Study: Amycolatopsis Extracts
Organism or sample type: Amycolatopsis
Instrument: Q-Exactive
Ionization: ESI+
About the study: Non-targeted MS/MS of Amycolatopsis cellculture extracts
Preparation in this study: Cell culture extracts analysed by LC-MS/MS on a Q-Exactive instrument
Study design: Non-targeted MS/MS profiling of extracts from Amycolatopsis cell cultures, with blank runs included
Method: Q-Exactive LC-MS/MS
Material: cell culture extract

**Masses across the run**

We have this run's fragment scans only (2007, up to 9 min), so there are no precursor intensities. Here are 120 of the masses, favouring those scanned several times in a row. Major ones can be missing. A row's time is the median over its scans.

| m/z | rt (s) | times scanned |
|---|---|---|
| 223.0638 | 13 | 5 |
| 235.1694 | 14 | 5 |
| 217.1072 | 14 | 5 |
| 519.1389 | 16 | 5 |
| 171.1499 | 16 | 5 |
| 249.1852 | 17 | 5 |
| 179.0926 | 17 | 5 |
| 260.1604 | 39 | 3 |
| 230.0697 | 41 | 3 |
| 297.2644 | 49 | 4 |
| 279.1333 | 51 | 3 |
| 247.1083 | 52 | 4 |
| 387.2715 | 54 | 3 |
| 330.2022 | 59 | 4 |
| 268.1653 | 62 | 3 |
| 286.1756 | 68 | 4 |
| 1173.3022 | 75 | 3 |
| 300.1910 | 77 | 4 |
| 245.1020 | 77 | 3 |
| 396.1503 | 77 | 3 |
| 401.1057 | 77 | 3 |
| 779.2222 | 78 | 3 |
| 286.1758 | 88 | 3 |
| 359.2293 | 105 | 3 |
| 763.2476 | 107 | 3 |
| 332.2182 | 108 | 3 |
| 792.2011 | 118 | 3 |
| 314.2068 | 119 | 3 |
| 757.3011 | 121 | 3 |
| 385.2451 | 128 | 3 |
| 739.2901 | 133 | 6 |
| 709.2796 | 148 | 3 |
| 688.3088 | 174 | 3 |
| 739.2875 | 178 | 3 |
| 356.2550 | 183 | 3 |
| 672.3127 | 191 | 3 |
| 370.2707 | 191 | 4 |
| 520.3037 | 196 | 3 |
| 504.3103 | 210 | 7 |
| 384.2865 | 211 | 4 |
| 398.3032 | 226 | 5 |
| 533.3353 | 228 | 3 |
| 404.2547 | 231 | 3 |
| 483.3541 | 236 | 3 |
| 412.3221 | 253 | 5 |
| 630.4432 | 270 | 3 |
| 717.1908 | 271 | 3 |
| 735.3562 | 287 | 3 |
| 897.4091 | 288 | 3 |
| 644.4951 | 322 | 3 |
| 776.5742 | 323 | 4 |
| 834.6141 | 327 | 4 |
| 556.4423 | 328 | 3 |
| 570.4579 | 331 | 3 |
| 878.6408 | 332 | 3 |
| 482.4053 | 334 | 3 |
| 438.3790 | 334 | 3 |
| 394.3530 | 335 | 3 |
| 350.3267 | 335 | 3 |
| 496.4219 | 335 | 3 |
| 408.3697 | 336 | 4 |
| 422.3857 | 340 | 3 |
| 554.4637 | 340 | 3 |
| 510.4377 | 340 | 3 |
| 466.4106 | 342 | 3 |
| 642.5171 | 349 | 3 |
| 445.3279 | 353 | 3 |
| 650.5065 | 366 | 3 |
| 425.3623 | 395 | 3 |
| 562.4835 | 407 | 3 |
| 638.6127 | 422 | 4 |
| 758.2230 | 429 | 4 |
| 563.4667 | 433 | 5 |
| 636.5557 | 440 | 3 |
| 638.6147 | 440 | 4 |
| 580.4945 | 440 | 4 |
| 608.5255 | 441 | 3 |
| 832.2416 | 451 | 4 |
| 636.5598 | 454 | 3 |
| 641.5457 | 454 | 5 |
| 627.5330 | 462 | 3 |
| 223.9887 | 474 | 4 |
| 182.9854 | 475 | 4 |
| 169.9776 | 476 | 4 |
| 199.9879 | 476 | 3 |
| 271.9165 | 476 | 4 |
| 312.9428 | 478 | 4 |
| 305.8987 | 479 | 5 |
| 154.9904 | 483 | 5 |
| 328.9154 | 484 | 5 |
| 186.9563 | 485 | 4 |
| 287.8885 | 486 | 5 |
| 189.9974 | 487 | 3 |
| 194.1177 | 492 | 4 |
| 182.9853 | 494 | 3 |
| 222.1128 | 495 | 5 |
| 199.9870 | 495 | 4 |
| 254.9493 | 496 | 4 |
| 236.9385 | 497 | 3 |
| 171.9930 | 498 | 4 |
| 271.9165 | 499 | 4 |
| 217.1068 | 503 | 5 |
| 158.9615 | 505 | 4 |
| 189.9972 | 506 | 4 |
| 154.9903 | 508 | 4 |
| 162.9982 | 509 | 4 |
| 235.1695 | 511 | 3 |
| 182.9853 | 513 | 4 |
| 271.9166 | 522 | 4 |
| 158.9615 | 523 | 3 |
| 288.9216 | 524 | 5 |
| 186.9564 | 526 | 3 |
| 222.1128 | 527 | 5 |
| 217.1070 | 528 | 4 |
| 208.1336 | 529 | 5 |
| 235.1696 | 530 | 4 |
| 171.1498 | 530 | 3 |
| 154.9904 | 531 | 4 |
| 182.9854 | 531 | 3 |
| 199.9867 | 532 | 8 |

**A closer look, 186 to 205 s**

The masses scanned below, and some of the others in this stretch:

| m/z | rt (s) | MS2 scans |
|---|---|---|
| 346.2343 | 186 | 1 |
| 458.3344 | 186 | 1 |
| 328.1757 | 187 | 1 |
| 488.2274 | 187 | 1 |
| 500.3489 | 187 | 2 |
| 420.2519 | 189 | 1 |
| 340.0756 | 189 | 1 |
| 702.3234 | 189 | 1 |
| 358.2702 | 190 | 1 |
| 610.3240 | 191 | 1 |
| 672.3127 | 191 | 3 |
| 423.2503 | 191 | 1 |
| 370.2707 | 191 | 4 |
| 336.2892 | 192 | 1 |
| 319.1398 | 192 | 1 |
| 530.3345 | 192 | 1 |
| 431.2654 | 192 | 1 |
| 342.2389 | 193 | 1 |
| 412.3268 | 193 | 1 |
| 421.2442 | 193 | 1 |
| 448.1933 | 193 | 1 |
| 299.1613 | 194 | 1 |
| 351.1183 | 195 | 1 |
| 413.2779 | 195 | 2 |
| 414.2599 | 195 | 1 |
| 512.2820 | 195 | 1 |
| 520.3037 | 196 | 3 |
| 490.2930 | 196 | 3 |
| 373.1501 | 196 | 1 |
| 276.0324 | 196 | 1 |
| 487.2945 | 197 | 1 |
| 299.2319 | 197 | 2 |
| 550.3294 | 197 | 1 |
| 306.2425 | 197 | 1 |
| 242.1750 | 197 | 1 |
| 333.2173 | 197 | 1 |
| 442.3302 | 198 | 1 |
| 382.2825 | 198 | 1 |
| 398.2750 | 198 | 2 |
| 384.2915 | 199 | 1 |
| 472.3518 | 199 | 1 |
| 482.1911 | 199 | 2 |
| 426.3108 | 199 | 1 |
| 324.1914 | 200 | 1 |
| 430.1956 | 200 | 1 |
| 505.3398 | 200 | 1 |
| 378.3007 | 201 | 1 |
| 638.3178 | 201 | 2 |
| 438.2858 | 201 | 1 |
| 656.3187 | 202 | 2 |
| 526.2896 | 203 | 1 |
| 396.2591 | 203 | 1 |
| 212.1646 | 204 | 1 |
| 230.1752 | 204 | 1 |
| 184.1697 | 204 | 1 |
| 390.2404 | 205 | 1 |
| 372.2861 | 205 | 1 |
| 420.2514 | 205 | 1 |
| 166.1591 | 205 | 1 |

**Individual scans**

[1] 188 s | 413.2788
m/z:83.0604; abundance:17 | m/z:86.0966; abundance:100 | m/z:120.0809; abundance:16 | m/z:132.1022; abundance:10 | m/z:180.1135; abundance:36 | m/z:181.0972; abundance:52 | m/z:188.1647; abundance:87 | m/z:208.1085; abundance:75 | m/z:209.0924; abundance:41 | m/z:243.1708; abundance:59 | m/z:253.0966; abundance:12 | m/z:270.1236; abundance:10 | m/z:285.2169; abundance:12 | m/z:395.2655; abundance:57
Small ions: 132.1022 C6H14NO2+, 120.0809 C8H10N+, 86.0966 C5H12N+, 83.0604 C4H7N2+. Commonly read as 120.0809 (phenylalanine immonium), 86.0966 (leucine or isoleucine immonium), though other structures fit. No formula scored well. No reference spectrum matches.

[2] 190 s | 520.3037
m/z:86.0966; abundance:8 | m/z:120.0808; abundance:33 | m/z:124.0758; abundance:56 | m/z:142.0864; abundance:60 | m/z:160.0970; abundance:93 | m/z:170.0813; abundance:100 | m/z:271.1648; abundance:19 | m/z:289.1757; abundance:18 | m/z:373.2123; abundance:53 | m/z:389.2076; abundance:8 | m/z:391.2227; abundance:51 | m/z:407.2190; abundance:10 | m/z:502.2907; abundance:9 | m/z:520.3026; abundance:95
C27H42N3O7+; most likely C27H41N3O7 as [M+H]+. No structure assigned. Confidence 0.95. Class: Peptidomimetics.
Annotated peaks: 86.0966 = C5H12N+; 120.0808 = C8H10N+; 124.0758 = C7H10NO+; 142.0864 = C7H12NO2+; 160.0970 = C7H14NO3+; 170.0813 = C8H12NO3+; 271.1648 = C13H23N2O4+; 289.1757 = C13H25N2O5+; 373.2123 = C21H29N2O4+ (C6H13NO3 lost); 389.2076 = C21H29N2O5+ (C6H13NO2 lost); 391.2227 = C21H31N2O5+ (C6H11NO2 lost); 407.2190 = C21H31N2O6+ (C6H11NO lost); 502.2907 = C27H40N3O6+ (H2O lost); 520.3026 = C27H42N3O7+ (precursor)

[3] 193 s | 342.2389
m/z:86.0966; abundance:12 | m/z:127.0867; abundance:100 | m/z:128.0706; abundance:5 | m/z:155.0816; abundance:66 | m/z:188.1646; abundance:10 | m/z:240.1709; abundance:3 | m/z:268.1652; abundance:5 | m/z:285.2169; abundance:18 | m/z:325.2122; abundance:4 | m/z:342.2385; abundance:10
C17H32N3O4+; most likely C17H31N3O4 as [M+H]+. No structure assigned. Confidence 0.99.
Candidates for C17H31N3O4 [M+H]+, with the chance of each: CCCCOC(=O)C(CC(C)C)NC(=O)C1CCCN1C(=O)CN (in silico): 0.18; none of these: 0.82
Annotated peaks: 86.0966 = C5H12N+; 127.0867 = C6H11N2O+; 128.0706 = C6H10NO2+; 155.0816 = C7H11N2O2+ (C10H21NO2 lost); 188.1646 = C10H22NO2+ (C7H10N2O2 lost); 268.1652 = C13H22N3O3+ (C4H10O lost); 285.2169 = C15H29N2O3+ (C2H3NO lost); 342.2385 = C17H32N3O4+ (precursor)

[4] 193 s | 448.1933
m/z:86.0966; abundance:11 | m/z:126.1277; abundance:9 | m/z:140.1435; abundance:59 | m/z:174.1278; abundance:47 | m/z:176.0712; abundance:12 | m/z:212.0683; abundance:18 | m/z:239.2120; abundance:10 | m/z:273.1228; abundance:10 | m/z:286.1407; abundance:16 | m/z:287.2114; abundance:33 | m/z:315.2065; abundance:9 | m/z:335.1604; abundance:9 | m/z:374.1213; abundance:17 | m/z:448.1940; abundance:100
Losses from the precursor: C6H10O5 to 286.1407. Small ions: 174.1278 C12H16N+, 140.1435 C9H18N+, 126.1277 C8H16N+, 86.0966 C5H12N+. Commonly read as 86.0966 (leucine or isoleucine immonium), though other structures fit. No formula scored well. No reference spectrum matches.

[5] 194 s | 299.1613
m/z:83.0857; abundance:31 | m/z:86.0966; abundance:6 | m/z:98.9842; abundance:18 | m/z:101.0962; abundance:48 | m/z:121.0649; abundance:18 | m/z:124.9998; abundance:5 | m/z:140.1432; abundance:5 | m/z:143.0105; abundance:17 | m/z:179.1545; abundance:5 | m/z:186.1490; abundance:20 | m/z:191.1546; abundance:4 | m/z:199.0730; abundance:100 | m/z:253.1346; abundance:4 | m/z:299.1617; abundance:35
Formula C12H27O6P, ion [M+H]+. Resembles Bis(2-butoxyethyl) hydrogen phosphate (C(COP(=O)(O)OCCOCCCC)OCCCC) but not peak for peak; possibly an isomer.
Annotated peaks: 83.0857 = C6H11+; 98.9842 = H4O4P+; 101.0962 = C6H13O+ (C6H15O5P lost); 143.0105 = C2H8O5P+ (C10H20O lost); 199.0730 = C6H16O5P+ (C6H12O lost); 299.1617 = C12H28O6P+ (precursor)

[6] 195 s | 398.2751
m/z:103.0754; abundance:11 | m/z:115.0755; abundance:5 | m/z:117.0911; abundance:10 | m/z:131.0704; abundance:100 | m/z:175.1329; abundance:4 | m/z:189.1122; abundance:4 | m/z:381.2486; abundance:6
C18H40NO8+; most likely C18H36O8 as [M+NH4]+. No structure assigned. Confidence 0.97. Class: Organooxygen compounds.
Candidates for C18H36O8 [M+NH4]+, with the chance of each: CC(O)COC(C)COC(C)COC(C)COC(C)COC(C)C(=O)O (in silico): 0.14; CC(O)COC(C)COC(C)COC(C)C(=O)OC(C)COC(C)CO: 0.05; none of these: 0.81
Annotated peaks: 103.0754 = C5H11O2+; 115.0755 = C6H11O2+; 117.0911 = C6H13O2+; 131.0704 = C6H11O3+; 189.1122 = C9H17O4+; 381.2486 = C18H37O8+ (NH3 lost)

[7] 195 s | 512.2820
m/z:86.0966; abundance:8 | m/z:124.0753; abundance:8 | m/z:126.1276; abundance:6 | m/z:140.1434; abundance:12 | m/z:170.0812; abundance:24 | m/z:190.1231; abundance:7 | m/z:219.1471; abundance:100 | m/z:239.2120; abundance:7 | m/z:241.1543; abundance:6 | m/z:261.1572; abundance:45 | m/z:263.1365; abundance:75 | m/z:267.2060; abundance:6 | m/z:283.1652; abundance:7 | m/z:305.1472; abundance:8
Small ions: 140.1434 C9H18N+, 126.1276 C8H16N+, 86.0966 C5H12N+. No formula scored well. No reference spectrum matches.

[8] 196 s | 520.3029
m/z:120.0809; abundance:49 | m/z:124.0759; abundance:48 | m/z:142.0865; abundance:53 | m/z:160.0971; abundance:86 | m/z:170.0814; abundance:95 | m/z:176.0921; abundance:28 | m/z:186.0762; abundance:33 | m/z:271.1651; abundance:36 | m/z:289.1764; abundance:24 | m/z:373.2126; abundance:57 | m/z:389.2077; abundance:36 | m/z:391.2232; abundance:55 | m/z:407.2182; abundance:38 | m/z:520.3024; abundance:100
C27H42N3O7+; most likely C27H41N3O7 as [M+H]+. No structure assigned. Confidence 0.95.
Annotated peaks: 120.0809 = C8H10N+; 124.0759 = C7H10NO+; 142.0865 = C7H12NO2+; 160.0971 = C7H14NO3+; 170.0814 = C8H12NO3+; 176.0921 = C7H14NO4+; 186.0762 = C8H12NO4+; 271.1651 = C13H23N2O4+; 289.1764 = C13H25N2O5+; 373.2126 = C21H29N2O4+ (C6H13NO3 lost); 389.2077 = C21H29N2O5+ (C6H13NO2 lost); 391.2232 = C21H31N2O5+ (C6H11NO2 lost); 407.2182 = C21H31N2O6+ (C6H11NO lost); 520.3024 = C27H42N3O7+ (precursor)

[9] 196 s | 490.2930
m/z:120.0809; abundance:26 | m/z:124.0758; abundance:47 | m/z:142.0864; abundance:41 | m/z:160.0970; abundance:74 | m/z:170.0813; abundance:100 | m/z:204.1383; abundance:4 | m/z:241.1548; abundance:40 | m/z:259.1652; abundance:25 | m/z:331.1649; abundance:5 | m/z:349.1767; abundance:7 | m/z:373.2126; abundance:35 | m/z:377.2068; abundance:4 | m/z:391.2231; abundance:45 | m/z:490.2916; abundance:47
C26H40N3O6+; most likely C26H39N3O6 as [M+H]+. No structure assigned. Confidence 0.99. Class: Peptidomimetics.
Candidates for C26H39N3O6 [M+H]+, with the chance of each: CC(C)CC(=O)NC(Cc1ccccc1)C(=O)OC(CC(=O)O)C1CCCN1C(=O)C(N)C(C)C: 0.31; CCC(C)C(=O)NC(Cc1ccccc1)C(=O)OC(CC(=O)O)C1CCCN1C(=O)C(N)C(C)C (in silico): 0.09; none of these: 0.60
Annotated peaks: 120.0809 = C8H10N+; 124.0758 = C7H10NO+; 142.0864 = C7H12NO2+; 160.0970 = C7H14NO3+; 170.0813 = C8H12NO3+; 204.1383 = C13H18NO+; 241.1548 = C12H21N2O3+; 259.1652 = C12H23N2O4+; 331.1649 = C18H23N2O4+ (C8H17NO2 lost); 349.1767 = C18H25N2O5+ (C8H15NO lost); 373.2126 = C21H29N2O4+ (C5H11NO2 lost); 377.2068 = C20H29N2O5+ (C6H11NO lost); 391.2231 = C21H31N2O5+ (C5H9NO lost); 490.2916 = C26H40N3O6+ (precursor)

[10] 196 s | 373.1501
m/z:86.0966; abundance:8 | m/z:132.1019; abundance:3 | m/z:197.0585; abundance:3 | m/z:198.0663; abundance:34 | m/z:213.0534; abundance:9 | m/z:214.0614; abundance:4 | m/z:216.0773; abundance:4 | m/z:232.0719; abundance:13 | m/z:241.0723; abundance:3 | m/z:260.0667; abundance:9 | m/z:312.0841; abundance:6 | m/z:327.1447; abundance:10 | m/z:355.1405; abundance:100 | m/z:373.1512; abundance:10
C18H21N4O5+; most likely C18H20N4O5 as [M+H]+. No structure assigned. Confidence 0.93. Class: Carboxylic acids and derivatives.
Annotated peaks: 86.0966 = C5H12N+; 198.0663 = C11H8N3O+ (C7H13NO4 lost); 216.0773 = C11H10N3O2+ (C7H11NO3 lost); 232.0719 = C11H10N3O3+ (C7H11NO2 lost); 260.0667 = C12H10N3O4+ (C6H11NO lost); 327.1447 = C17H19N4O3+ (CH2O2 lost); 355.1405 = C18H19N4O4+ (H2O lost); 373.1512 = C18H21N4O5+ (precursor)

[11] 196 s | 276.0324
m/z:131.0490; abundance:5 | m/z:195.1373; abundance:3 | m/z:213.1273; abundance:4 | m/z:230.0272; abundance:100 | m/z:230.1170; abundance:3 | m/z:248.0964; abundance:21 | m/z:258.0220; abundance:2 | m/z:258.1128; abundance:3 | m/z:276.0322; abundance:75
C13H10NO4S+; most likely C13H9NO4S as [M+H]+. No structure assigned. Confidence 0.97.
Candidates for C13H9NO4S [M+H]+, with the chance of each: O=C(O)Cc1csc(-c2cc3cc(O)ccc3o2)n1 (in silico): 0.10; O=C(O)Cc1csc(-c2cc3c(O)cccc3o2)n1 (in silico): 0.04; O=C(O)C1CSC(C2C(=O)c3ccccc3C2=O)=N1: 0.03; none of these: 0.83
Annotated peaks: 131.0490 = C9H7O+ (C4H3NO3S lost); 230.0272 = C12H8NO2S+ (CH2O2 lost); 276.0322 = C13H10NO4S+ (precursor)

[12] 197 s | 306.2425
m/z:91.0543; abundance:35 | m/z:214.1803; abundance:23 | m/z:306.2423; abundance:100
Composition C19H32NO2+; not identified further. Confidence 1.00.
Annotated peaks: 91.0543 = C7H7+; 214.1803 = C12H24NO2+ (C7H8 lost); 306.2423 = C19H32NO2+ (precursor)

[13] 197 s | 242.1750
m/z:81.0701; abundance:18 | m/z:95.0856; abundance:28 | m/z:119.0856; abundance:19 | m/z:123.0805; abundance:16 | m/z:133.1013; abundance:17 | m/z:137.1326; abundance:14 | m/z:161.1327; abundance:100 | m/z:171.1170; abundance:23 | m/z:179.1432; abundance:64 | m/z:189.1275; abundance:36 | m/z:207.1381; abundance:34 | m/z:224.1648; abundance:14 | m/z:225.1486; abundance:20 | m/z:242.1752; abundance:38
Composition C13H24NO3+; not identified further. Confidence 0.99.
Annotated peaks: 81.0701 = C6H9+ (C7H15NO3 lost); 95.0856 = C7H11+ (C6H13NO3 lost); 119.0856 = C9H11+; 123.0805 = C8H11O+ (C5H13NO2 lost); 133.1013 = C10H13+; 137.1326 = C10H17+ (C3H7NO3 lost); 161.1327 = C12H17+; 171.1170 = C13H15+; 179.1432 = C12H19O+ (CH5NO2 lost); 189.1275 = C13H17O+ (2 H2O + NH3 lost); 207.1381 = C13H19O2+ (H2O + NH3 lost); 224.1648 = C13H22NO2+ (H2O lost); 225.1486 = C13H21O3+ (NH3 lost); 242.1752 = C13H24NO3+ (precursor)

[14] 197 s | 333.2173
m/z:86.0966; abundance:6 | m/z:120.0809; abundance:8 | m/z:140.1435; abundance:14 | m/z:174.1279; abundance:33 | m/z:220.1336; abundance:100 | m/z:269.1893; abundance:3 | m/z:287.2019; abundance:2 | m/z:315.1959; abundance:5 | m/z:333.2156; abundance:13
Formula C19H28N2O3 ([M+H]+), rings plus double bonds: 7. No structure assigned.
Annotated peaks: 86.0966 = C5H12N+; 120.0809 = C8H10N+; 140.1435 = C9H18N+ (C10H11NO3 lost); 174.1279 = C12H16N+ (C7H13NO3 lost); 220.1336 = C13H18NO2+ (C6H11NO lost); 333.2156 = C19H29N2O3+ (precursor)

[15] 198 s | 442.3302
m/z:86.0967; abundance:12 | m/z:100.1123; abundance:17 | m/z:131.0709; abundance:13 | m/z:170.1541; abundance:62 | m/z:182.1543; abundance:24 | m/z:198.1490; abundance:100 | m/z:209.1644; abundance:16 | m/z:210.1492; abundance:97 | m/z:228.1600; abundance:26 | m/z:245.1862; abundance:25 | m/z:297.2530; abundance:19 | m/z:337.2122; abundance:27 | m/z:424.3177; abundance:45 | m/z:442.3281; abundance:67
C23H44N3O5+; most likely C23H43N3O5 as [M+H]+. No structure assigned. Confidence 0.95.
Annotated peaks: 86.0967 = C5H12N+; 100.1123 = C6H14N+; 131.0709 = C6H11O3+; 170.1541 = C10H20NO+; 182.1543 = C11H20NO+; 198.1490 = C11H20NO2+; 209.1644 = C12H21N2O+; 210.1492 = C12H20NO2+; 228.1600 = C12H22NO3+; 245.1862 = C12H25N2O3+ (C11H19NO2 lost); 297.2530 = C17H33N2O2+ (C6H11NO3 lost); 424.3177 = C23H42N3O4+ (H2O lost); 442.3281 = C23H44N3O5+ (precursor)

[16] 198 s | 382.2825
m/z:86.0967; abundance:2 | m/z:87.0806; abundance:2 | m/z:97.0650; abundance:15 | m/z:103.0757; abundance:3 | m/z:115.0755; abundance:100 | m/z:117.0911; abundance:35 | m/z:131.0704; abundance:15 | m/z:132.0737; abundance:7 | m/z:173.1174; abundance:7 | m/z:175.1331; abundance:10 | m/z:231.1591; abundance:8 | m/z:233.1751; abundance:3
C18H40NO7+; most likely C18H36O7 as [M+NH4]+. No structure assigned. Confidence 0.98. Class: Organooxygen compounds.
Candidates for C18H36O7 [M+NH4]+, with the chance of each: CC(O)COC(C)COC(C)COC(C)COC(C)COCC1CO1 (in silico): 0.07; CC(O)COC(C)COCC(C)OCC(C)OCC1COC(C)(C)O1: 0.04; CC(=O)COCC(C)OCC(C)OCC(C)OCC(C)OCC(C)O (in silico): 0.03; none of these: 0.86
Annotated peaks: 97.0650 = C6H9O+; 115.0755 = C6H11O2+; 117.0911 = C6H13O2+; 131.0704 = C6H11O3+; 173.1174 = C9H17O3+; 175.1331 = C9H19O3+

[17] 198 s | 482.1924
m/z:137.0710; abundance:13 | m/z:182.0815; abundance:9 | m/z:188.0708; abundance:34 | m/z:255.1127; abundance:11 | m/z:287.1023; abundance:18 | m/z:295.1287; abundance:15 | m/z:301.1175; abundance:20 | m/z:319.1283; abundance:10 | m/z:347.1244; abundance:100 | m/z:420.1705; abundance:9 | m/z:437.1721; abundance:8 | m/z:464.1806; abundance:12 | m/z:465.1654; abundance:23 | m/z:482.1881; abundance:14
C25H28N3O7+; most likely C25H27N3O7 as [M+H]+. No structure assigned. Confidence 0.84.
Annotated peaks: 137.0710 = C7H9N2O+; 182.0815 = C9H12NO3+; 188.0708 = C11H10NO2+; 255.1127 = C15H15N2O2+; 287.1023 = C15H15N2O4+ (C10H13NO3 lost); 295.1287 = C14H19N2O5+ (C11H9NO2 lost); 301.1175 = C16H17N2O4+ (C9H11NO3 lost); 319.1283 = C16H19N2O5+ (C9H9NO2 lost); 347.1244 = C17H19N2O6+ (C8H9NO lost); 437.1721 = C24H25N2O6+ (CH3NO lost); 464.1806 = C25H26N3O6+ (H2O lost); 465.1654 = C25H25N2O7+ (NH3 lost); 482.1881 = C25H28N3O7+ (precursor)

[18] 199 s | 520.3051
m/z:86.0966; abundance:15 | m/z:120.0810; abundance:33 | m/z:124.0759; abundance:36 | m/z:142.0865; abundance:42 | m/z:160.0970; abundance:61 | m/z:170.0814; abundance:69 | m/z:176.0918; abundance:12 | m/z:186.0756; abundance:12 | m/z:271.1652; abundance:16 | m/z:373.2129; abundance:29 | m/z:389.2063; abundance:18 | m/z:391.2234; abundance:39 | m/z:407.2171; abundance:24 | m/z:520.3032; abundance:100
C27H42N3O7+; most likely C27H41N3O7 as [M+H]+. No structure assigned. Confidence 0.95. Class: Peptidomimetics.
Annotated peaks: 86.0966 = C5H12N+; 120.0810 = C8H10N+; 124.0759 = C7H10NO+; 142.0865 = C7H12NO2+; 160.0970 = C7H14NO3+; 170.0814 = C8H12NO3+; 176.0918 = C7H14NO4+; 186.0756 = C8H12NO4+; 271.1652 = C13H23N2O4+; 373.2129 = C21H29N2O4+ (C6H13NO3 lost); 389.2063 = C21H29N2O5+ (C6H13NO2 lost); 391.2234 = C21H31N2O5+ (C6H11NO2 lost); 407.2171 = C21H31N2O6+ (C6H11NO lost); 520.3032 = C27H42N3O7+ (precursor)

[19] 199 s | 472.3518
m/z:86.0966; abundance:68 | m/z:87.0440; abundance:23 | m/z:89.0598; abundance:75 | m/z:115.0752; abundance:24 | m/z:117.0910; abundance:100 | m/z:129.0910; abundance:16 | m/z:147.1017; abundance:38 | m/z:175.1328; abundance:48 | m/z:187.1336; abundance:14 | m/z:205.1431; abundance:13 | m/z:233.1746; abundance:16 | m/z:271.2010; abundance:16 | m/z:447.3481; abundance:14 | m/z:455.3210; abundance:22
Small ions: 89.0598 C4H9O2+, 87.0440 C4H7O2+, 86.0966 C5H12N+. Commonly read as 89.0598 (polyethylene glycol unit), 86.0966 (leucine or isoleucine immonium), though other structures fit. No formula scored well. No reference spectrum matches.

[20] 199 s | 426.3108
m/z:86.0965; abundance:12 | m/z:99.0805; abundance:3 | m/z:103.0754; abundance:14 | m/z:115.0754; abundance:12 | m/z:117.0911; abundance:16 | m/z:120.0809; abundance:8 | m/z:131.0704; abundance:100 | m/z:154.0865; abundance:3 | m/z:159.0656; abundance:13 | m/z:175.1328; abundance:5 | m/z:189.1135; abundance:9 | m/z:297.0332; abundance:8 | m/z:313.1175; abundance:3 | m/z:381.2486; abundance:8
Small ions: 120.0809 C8H10N+, 86.0965 C5H12N+. No formula scored well. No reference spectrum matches.

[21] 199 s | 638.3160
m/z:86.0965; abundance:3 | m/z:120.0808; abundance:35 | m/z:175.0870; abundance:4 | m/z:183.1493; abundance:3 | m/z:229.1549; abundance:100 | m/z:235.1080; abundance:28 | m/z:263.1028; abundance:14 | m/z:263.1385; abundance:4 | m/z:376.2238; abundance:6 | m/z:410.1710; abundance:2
C33H44N5O8+; most likely C33H43N5O8 as [M+H]+. No structure assigned. Confidence 1.00. Class: Polypeptides.
Candidates for C33H43N5O8 [M+H]+, with the chance of each: CCC(C)C(NC(=O)C1CCCN1C(=O)C(Cc1ccccc1)NC(=O)C(CC(=O)O)NC(=O)C(N)Cc1ccccc1)C(=O)O (in silico): 0.10; CC(C)CC(NC(=O)C1CCCN1C(=O)C(Cc1ccccc1)NC(=O)C(CC(=O)O)NC(=O)C(N)Cc1ccccc1)C(=O)O (in silico): 0.04; none of these: 0.86
Annotated peaks: 120.0808 = C8H10N+; 229.1549 = C11H21N2O3+; 235.1080 = C12H15N2O3+; 263.1028 = C13H15N2O4+; 263.1385 = C14H19N2O3+; 376.2238 = C20H30N3O4+

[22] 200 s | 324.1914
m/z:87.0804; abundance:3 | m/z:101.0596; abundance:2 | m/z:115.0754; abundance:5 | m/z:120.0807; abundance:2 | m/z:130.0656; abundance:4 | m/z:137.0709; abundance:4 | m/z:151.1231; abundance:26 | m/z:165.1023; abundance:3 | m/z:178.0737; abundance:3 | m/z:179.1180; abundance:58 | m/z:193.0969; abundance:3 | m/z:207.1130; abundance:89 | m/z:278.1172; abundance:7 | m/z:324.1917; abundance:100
C16H26N3O4+; most likely C16H25N3O4 as [M+H]+. No structure assigned. Confidence 0.85.
Annotated peaks: 115.0754 = C6H11O2+; 130.0656 = C9H8N+ (C7H18N2O4 lost); 137.0709 = C7H9N2O+ (C9H17NO3 lost); 151.1231 = C9H15N2+ (C7H11NO4 lost); 179.1180 = C10H15N2O+ (C6H11NO3 lost); 207.1130 = C11H15N2O2+ (C5H11NO2 lost); 324.1917 = C16H26N3O4+ (precursor)

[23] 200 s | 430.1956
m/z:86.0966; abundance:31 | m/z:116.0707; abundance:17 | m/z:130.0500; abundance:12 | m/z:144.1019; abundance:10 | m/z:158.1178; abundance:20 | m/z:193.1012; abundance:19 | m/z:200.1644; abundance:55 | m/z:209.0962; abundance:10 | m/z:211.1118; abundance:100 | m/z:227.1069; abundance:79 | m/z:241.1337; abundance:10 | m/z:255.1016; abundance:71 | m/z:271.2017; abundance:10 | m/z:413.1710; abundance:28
Small ions: 130.0500 C5H8NO3+, 116.0707 C5H10NO2+, 86.0966 C5H12N+. Commonly read as 86.0966 (leucine or isoleucine immonium), though other structures fit. Formula candidates: C20H29N3NaO6+, score 0.30; C22H28N3O6+, score 0.21. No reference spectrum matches.

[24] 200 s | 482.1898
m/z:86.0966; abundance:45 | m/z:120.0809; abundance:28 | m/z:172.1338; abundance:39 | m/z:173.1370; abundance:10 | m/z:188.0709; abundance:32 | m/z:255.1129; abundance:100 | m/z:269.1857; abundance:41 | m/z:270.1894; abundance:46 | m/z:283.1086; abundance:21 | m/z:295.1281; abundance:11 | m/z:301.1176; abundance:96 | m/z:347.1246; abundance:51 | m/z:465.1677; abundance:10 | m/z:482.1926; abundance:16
C25H28N3O7+; most likely C25H27N3O7 as [M+H]+. No structure assigned. A better scan would help confirm this. Confidence 0.71.
Annotated peaks: 86.0966 = C5H12N+; 120.0809 = C8H10N+; 172.1338 = C9H18NO2+; 188.0709 = C11H10NO2+; 255.1129 = C15H15N2O2+; 283.1086 = C16H15N2O3+ (C9H13NO4 lost); 295.1281 = C14H19N2O5+ (C11H9NO2 lost); 301.1176 = C16H17N2O4+ (C9H11NO3 lost); 347.1246 = C17H19N2O6+ (C8H9NO lost); 465.1677 = C25H25N2O7+ (NH3 lost); 482.1926 = C25H28N3O7+ (precursor)

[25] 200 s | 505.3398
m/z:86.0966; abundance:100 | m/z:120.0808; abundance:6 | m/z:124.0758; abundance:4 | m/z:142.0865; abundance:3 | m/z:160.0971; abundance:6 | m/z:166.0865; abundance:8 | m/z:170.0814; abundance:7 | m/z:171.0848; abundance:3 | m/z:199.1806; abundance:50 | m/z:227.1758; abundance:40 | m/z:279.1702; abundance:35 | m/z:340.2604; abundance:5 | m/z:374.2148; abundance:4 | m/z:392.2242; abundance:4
[M+H]+ of C27H44N4O5; a weak lead is CC(C)CC(N)C(=O)NC(CC(C)C)C(=O)NC(CC(C)C)C(=O)NC(Cc1ccccc1)C(=O)O or something close to it. Confidence 0.52. Class: Polypeptides.
Candidates for C27H44N4O5 [M+H]+, with the chance of each: CC(C)CC(N)C(=O)NC(CC(C)C)C(=O)NC(CC(C)C)C(=O)NC(Cc1ccccc1)C(=O)O: 0.15; CCC(C)C(N)C(=O)NC(C(=O)NC(C(=O)NC(Cc1ccccc1)C(=O)O)C(C)CC)C(C)CC: 0.06; none of these: 0.79
Annotated peaks: 86.0966 = C5H12N+; 120.0808 = C8H10N+; 160.0971 = C7H14NO3+; 166.0865 = C9H12NO2+; 170.0814 = C8H12NO3+; 199.1806 = C11H23N2O+; 227.1758 = C12H23N2O2+; 279.1702 = C15H23N2O3+; 340.2604 = C18H34N3O3+ (C9H11NO2 lost)

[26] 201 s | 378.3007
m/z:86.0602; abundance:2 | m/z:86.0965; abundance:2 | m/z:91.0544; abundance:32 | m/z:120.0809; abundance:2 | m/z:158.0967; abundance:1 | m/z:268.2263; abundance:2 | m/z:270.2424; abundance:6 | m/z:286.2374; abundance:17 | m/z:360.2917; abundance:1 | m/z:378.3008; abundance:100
Composition C23H40NO3+; not identified further. Confidence 1.00.
Annotated peaks: 86.0602 = C4H8NO+; 86.0965 = C5H12N+; 91.0544 = C7H7+; 120.0809 = C8H10N+; 268.2263 = C16H30NO2+ (C7H10O lost); 270.2424 = C16H32NO2+ (C7H8O lost); 286.2374 = C16H32NO3+ (C7H8 lost); 360.2917 = C23H38NO2+ (H2O lost); 378.3008 = C23H40NO3+ (precursor)

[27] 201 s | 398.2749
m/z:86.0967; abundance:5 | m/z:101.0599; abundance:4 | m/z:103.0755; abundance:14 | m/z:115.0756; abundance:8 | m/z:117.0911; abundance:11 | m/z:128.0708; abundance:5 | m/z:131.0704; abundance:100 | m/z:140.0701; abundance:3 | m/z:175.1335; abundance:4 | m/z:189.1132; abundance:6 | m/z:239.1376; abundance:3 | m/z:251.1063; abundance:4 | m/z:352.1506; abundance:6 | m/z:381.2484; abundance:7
C18H40NO8+; most likely C18H36O8 as [M+NH4]+. No structure assigned. Confidence 0.94. Class: Organooxygen compounds.
Candidates for C18H36O8 [M+NH4]+, with the chance of each: CC(O)COC(C)COC(C)COC(C)COC(C)COC(C)C(=O)O (in silico): 0.14; CC(O)COC(C)COC(C)COC(C)C(=O)OC(C)COC(C)CO: 0.05; none of these: 0.81
Annotated peaks: 101.0599 = C5H9O2+; 103.0755 = C5H11O2+; 115.0756 = C6H11O2+; 117.0911 = C6H13O2+; 131.0704 = C6H11O3+; 175.1335 = C9H19O3+; 189.1132 = C9H17O4+; 381.2484 = C18H37O8+ (NH3 lost)

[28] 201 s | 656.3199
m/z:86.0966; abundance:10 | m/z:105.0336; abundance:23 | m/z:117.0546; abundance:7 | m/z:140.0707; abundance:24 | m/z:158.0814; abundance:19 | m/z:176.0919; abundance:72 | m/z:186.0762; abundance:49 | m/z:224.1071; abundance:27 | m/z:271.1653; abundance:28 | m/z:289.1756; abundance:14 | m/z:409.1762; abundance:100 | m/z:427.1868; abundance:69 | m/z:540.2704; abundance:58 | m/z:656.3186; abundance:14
Small ions: 117.0546 C5H9O3+, 86.0966 C5H12N+. No formula scored well. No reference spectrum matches.

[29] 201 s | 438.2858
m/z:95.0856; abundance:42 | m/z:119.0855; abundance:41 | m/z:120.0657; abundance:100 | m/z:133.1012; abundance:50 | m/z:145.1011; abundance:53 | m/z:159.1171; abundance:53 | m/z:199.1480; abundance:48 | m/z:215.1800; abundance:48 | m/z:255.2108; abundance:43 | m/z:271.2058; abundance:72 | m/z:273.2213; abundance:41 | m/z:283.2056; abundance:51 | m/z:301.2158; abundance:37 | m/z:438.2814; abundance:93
Formula candidates: C24H40NO6+, score 0.77. If C24H40NO6+: assigned product ions: 301.2158 C20H29O2+, 273.2213 C19H29O+, 271.2058 C19H27O+, 255.2108 C19H27+, 215.1800 C16H23+, 199.1480 C15H19+, 159.1171 C12H15+, 145.1011 C11H13+, 133.1012 C10H13+, 119.0855 C9H11+, 95.0856 C7H11+. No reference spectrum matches. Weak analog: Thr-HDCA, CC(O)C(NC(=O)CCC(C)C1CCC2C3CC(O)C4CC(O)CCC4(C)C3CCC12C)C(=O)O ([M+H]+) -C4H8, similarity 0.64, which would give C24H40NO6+.

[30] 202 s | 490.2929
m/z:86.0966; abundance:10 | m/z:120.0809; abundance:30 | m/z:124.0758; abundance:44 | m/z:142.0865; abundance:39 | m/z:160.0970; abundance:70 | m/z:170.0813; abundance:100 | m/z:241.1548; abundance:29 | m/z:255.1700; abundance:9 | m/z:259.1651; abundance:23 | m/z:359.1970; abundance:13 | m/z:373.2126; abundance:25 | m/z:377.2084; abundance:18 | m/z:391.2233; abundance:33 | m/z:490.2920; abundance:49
C26H40N3O6+; most likely C26H39N3O6 as [M+H]+. No structure assigned. Confidence 0.98. Class: Peptidomimetics.
Candidates for C26H39N3O6 [M+H]+, with the chance of each: CC(C)CC(=O)NC(Cc1ccccc1)C(=O)OC(CC(=O)O)C1CCCN1C(=O)C(N)C(C)C: 0.31; CCC(C)C(=O)NC(Cc1ccccc1)C(=O)OC(CC(=O)O)C1CCCN1C(=O)C(N)C(C)C (in silico): 0.09; none of these: 0.60
Annotated peaks: 86.0966 = C5H12N+; 120.0809 = C8H10N+; 124.0758 = C7H10NO+; 142.0865 = C7H12NO2+; 160.0970 = C7H14NO3+; 170.0813 = C8H12NO3+; 241.1548 = C12H21N2O3+; 255.1700 = C13H23N2O3+; 259.1651 = C12H23N2O4+; 359.1970 = C20H27N2O4+ (C6H13NO2 lost); 373.2126 = C21H29N2O4+ (C5H11NO2 lost); 377.2084 = C20H29N2O5+ (C6H11NO lost); 391.2233 = C21H31N2O5+ (C5H9NO lost); 490.2920 = C26H40N3O6+ (precursor)

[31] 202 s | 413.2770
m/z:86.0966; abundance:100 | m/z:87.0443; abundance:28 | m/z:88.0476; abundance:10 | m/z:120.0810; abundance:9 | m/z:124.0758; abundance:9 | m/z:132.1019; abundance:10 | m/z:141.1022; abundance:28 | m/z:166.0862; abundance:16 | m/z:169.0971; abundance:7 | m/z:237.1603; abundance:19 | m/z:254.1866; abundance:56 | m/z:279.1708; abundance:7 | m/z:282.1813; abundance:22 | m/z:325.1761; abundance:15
C20H37N4O5+; most likely C20H36N4O5 as [M+H]+. No structure assigned. Confidence 0.85.
Annotated peaks: 86.0966 = C5H12N+; 87.0443 = C4H7O2+; 120.0810 = C8H10N+; 124.0758 = C7H10NO+; 132.1019 = C6H14NO2+; 141.1022 = C7H13N2O+; 166.0862 = C9H12NO2+; 169.0971 = C8H13N2O2+; 237.1603 = C13H21N2O2+ (C7H16N2O3 lost); 254.1866 = C13H24N3O2+ (C7H13NO3 lost); 279.1708 = C15H23N2O3+ (C5H14N2O2 lost); 282.1813 = C14H24N3O3+ (C6H13NO2 lost); 325.1761 = C16H25N2O5+ (C4H12N2 lost)

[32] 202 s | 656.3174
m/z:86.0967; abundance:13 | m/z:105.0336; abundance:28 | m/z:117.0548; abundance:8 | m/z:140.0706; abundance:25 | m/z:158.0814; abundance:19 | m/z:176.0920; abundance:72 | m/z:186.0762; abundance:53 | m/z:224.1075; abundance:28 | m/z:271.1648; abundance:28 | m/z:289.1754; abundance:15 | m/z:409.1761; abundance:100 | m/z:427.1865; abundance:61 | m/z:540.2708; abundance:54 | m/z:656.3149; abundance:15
Small ions: 117.0548 C5H9O3+, 86.0967 C5H12N+. Formula candidates: C34H46N3O10+, score 0.20. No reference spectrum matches.

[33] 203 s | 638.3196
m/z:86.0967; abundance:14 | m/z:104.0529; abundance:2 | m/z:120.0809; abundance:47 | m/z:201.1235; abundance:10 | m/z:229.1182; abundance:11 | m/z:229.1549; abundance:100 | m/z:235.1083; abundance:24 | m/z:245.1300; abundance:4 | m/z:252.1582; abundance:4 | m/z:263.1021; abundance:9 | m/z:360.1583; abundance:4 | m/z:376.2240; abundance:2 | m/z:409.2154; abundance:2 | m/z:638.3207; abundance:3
C33H44N5O8+; most likely C33H43N5O8 as [M+H]+. No structure assigned. Confidence 0.98. Class: Polypeptides.
Candidates for C33H43N5O8 [M+H]+, with the chance of each: CCC(C)C(NC(=O)C1CCCN1C(=O)C(Cc1ccccc1)NC(=O)C(CC(=O)O)NC(=O)C(N)Cc1ccccc1)C(=O)O (in silico): 0.10; CC(C)CC(NC(=O)C1CCCN1C(=O)C(Cc1ccccc1)NC(=O)C(CC(=O)O)NC(=O)C(N)Cc1ccccc1)C(=O)O (in silico): 0.04; none of these: 0.86
Annotated peaks: 86.0967 = C5H12N+; 120.0809 = C8H10N+; 201.1235 = C9H17N2O3+; 229.1182 = C10H17N2O4+; 229.1549 = C11H21N2O3+; 235.1083 = C12H15N2O3+; 263.1021 = C13H15N2O4+; 638.3207 = C33H44N5O8+ (precursor)

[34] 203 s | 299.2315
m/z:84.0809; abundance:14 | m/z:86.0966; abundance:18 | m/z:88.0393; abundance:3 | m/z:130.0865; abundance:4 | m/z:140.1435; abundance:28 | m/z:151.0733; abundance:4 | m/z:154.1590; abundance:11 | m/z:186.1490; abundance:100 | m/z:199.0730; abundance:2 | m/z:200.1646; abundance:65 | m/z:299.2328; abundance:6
Small ions: 154.1590 C10H20N+, 140.1435 C9H18N+, 86.0966 C5H12N+, 84.0809 C5H10N+. Commonly read as 86.0966 (leucine or isoleucine immonium), though other structures fit. Formula candidates: C16H31N2O3+, score 0.42. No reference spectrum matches.

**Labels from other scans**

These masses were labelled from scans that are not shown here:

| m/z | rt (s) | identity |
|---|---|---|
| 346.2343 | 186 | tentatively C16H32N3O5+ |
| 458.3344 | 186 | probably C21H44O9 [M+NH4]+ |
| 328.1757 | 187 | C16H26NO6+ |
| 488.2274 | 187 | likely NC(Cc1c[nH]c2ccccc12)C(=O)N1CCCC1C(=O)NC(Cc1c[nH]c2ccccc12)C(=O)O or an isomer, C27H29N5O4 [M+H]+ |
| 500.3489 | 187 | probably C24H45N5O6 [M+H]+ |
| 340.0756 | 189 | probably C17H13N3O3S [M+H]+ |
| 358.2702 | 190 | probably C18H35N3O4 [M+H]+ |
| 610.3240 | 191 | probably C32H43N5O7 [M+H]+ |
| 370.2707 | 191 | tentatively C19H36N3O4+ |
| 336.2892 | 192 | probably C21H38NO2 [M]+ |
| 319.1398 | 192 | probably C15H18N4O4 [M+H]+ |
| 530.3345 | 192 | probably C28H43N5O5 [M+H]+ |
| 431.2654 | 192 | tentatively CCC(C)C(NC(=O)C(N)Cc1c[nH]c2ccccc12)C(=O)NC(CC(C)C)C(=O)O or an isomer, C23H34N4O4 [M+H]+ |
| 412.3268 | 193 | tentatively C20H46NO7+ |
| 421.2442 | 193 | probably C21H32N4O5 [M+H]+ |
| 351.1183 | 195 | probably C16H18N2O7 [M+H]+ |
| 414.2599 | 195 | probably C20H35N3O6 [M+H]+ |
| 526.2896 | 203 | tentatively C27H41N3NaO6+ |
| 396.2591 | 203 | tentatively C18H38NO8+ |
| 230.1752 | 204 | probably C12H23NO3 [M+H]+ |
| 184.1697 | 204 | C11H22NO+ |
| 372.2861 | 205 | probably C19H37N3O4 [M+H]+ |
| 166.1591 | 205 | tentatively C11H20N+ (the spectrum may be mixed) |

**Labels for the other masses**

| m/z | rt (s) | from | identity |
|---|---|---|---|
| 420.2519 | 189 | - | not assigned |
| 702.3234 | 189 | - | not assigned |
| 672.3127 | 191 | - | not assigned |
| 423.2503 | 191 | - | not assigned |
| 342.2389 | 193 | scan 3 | probably C17H31N3O4 [M+H]+ |
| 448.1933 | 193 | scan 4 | not assigned |
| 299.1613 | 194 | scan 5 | tentatively Bis(2-butoxyethyl) hydrogen phosphate or an isomer, C12H27O6P [M+H]+, usually a lab contaminant |
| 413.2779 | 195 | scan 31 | probably C20H36N4O5 [M+H]+ |
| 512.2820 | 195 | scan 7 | not assigned |
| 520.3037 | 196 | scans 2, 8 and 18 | probably C27H41N3O7 [M+H]+ |
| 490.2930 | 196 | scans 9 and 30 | probably C26H39N3O6 [M+H]+ |
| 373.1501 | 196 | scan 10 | probably C18H20N4O5 [M+H]+ |
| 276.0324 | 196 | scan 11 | probably C13H9NO4S [M+H]+ |
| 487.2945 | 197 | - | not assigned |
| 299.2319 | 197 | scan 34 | not assigned |
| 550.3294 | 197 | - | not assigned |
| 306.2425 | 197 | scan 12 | C19H32NO2+ |
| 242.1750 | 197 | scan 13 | C13H24NO3+ |
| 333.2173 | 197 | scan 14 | probably C19H28N2O3 [M+H]+ |
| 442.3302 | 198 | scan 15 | probably C23H43N3O5 [M+H]+ |
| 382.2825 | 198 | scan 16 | probably C18H36O7 [M+NH4]+ |
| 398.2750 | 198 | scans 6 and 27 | probably C18H36O8 [M+NH4]+ |
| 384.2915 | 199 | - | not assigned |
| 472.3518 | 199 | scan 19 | not assigned |
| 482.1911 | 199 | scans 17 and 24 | probably C25H27N3O7 [M+H]+ |
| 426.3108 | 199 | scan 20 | not assigned |
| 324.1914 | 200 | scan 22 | probably C16H25N3O4 [M+H]+ |
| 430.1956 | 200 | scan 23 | not assigned |
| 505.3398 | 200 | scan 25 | tentatively CC(C)CC(N)C(=O)NC(CC(C)C)C(=O)NC(CC(C)C)C(=O)NC(Cc1ccccc1)C(=O)O or an isomer, C27H44N4O5 [M+H]+ |
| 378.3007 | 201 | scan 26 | C23H40NO3+ |
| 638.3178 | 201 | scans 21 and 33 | probably C33H43N5O8 [M+H]+ |
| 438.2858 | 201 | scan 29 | not assigned |
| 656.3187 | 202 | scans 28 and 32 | not assigned |
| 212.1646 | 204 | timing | probably [M+H-H2O]+ of the molecule that gives 230.1752 (C12H23NO3) |
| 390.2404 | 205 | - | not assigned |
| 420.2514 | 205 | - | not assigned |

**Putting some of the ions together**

- At 204 s, 2 masses probably come from one molecule, C12H23NO3: 230.1752 [M+H]+ and 212.1646 [M+H-H2O]+.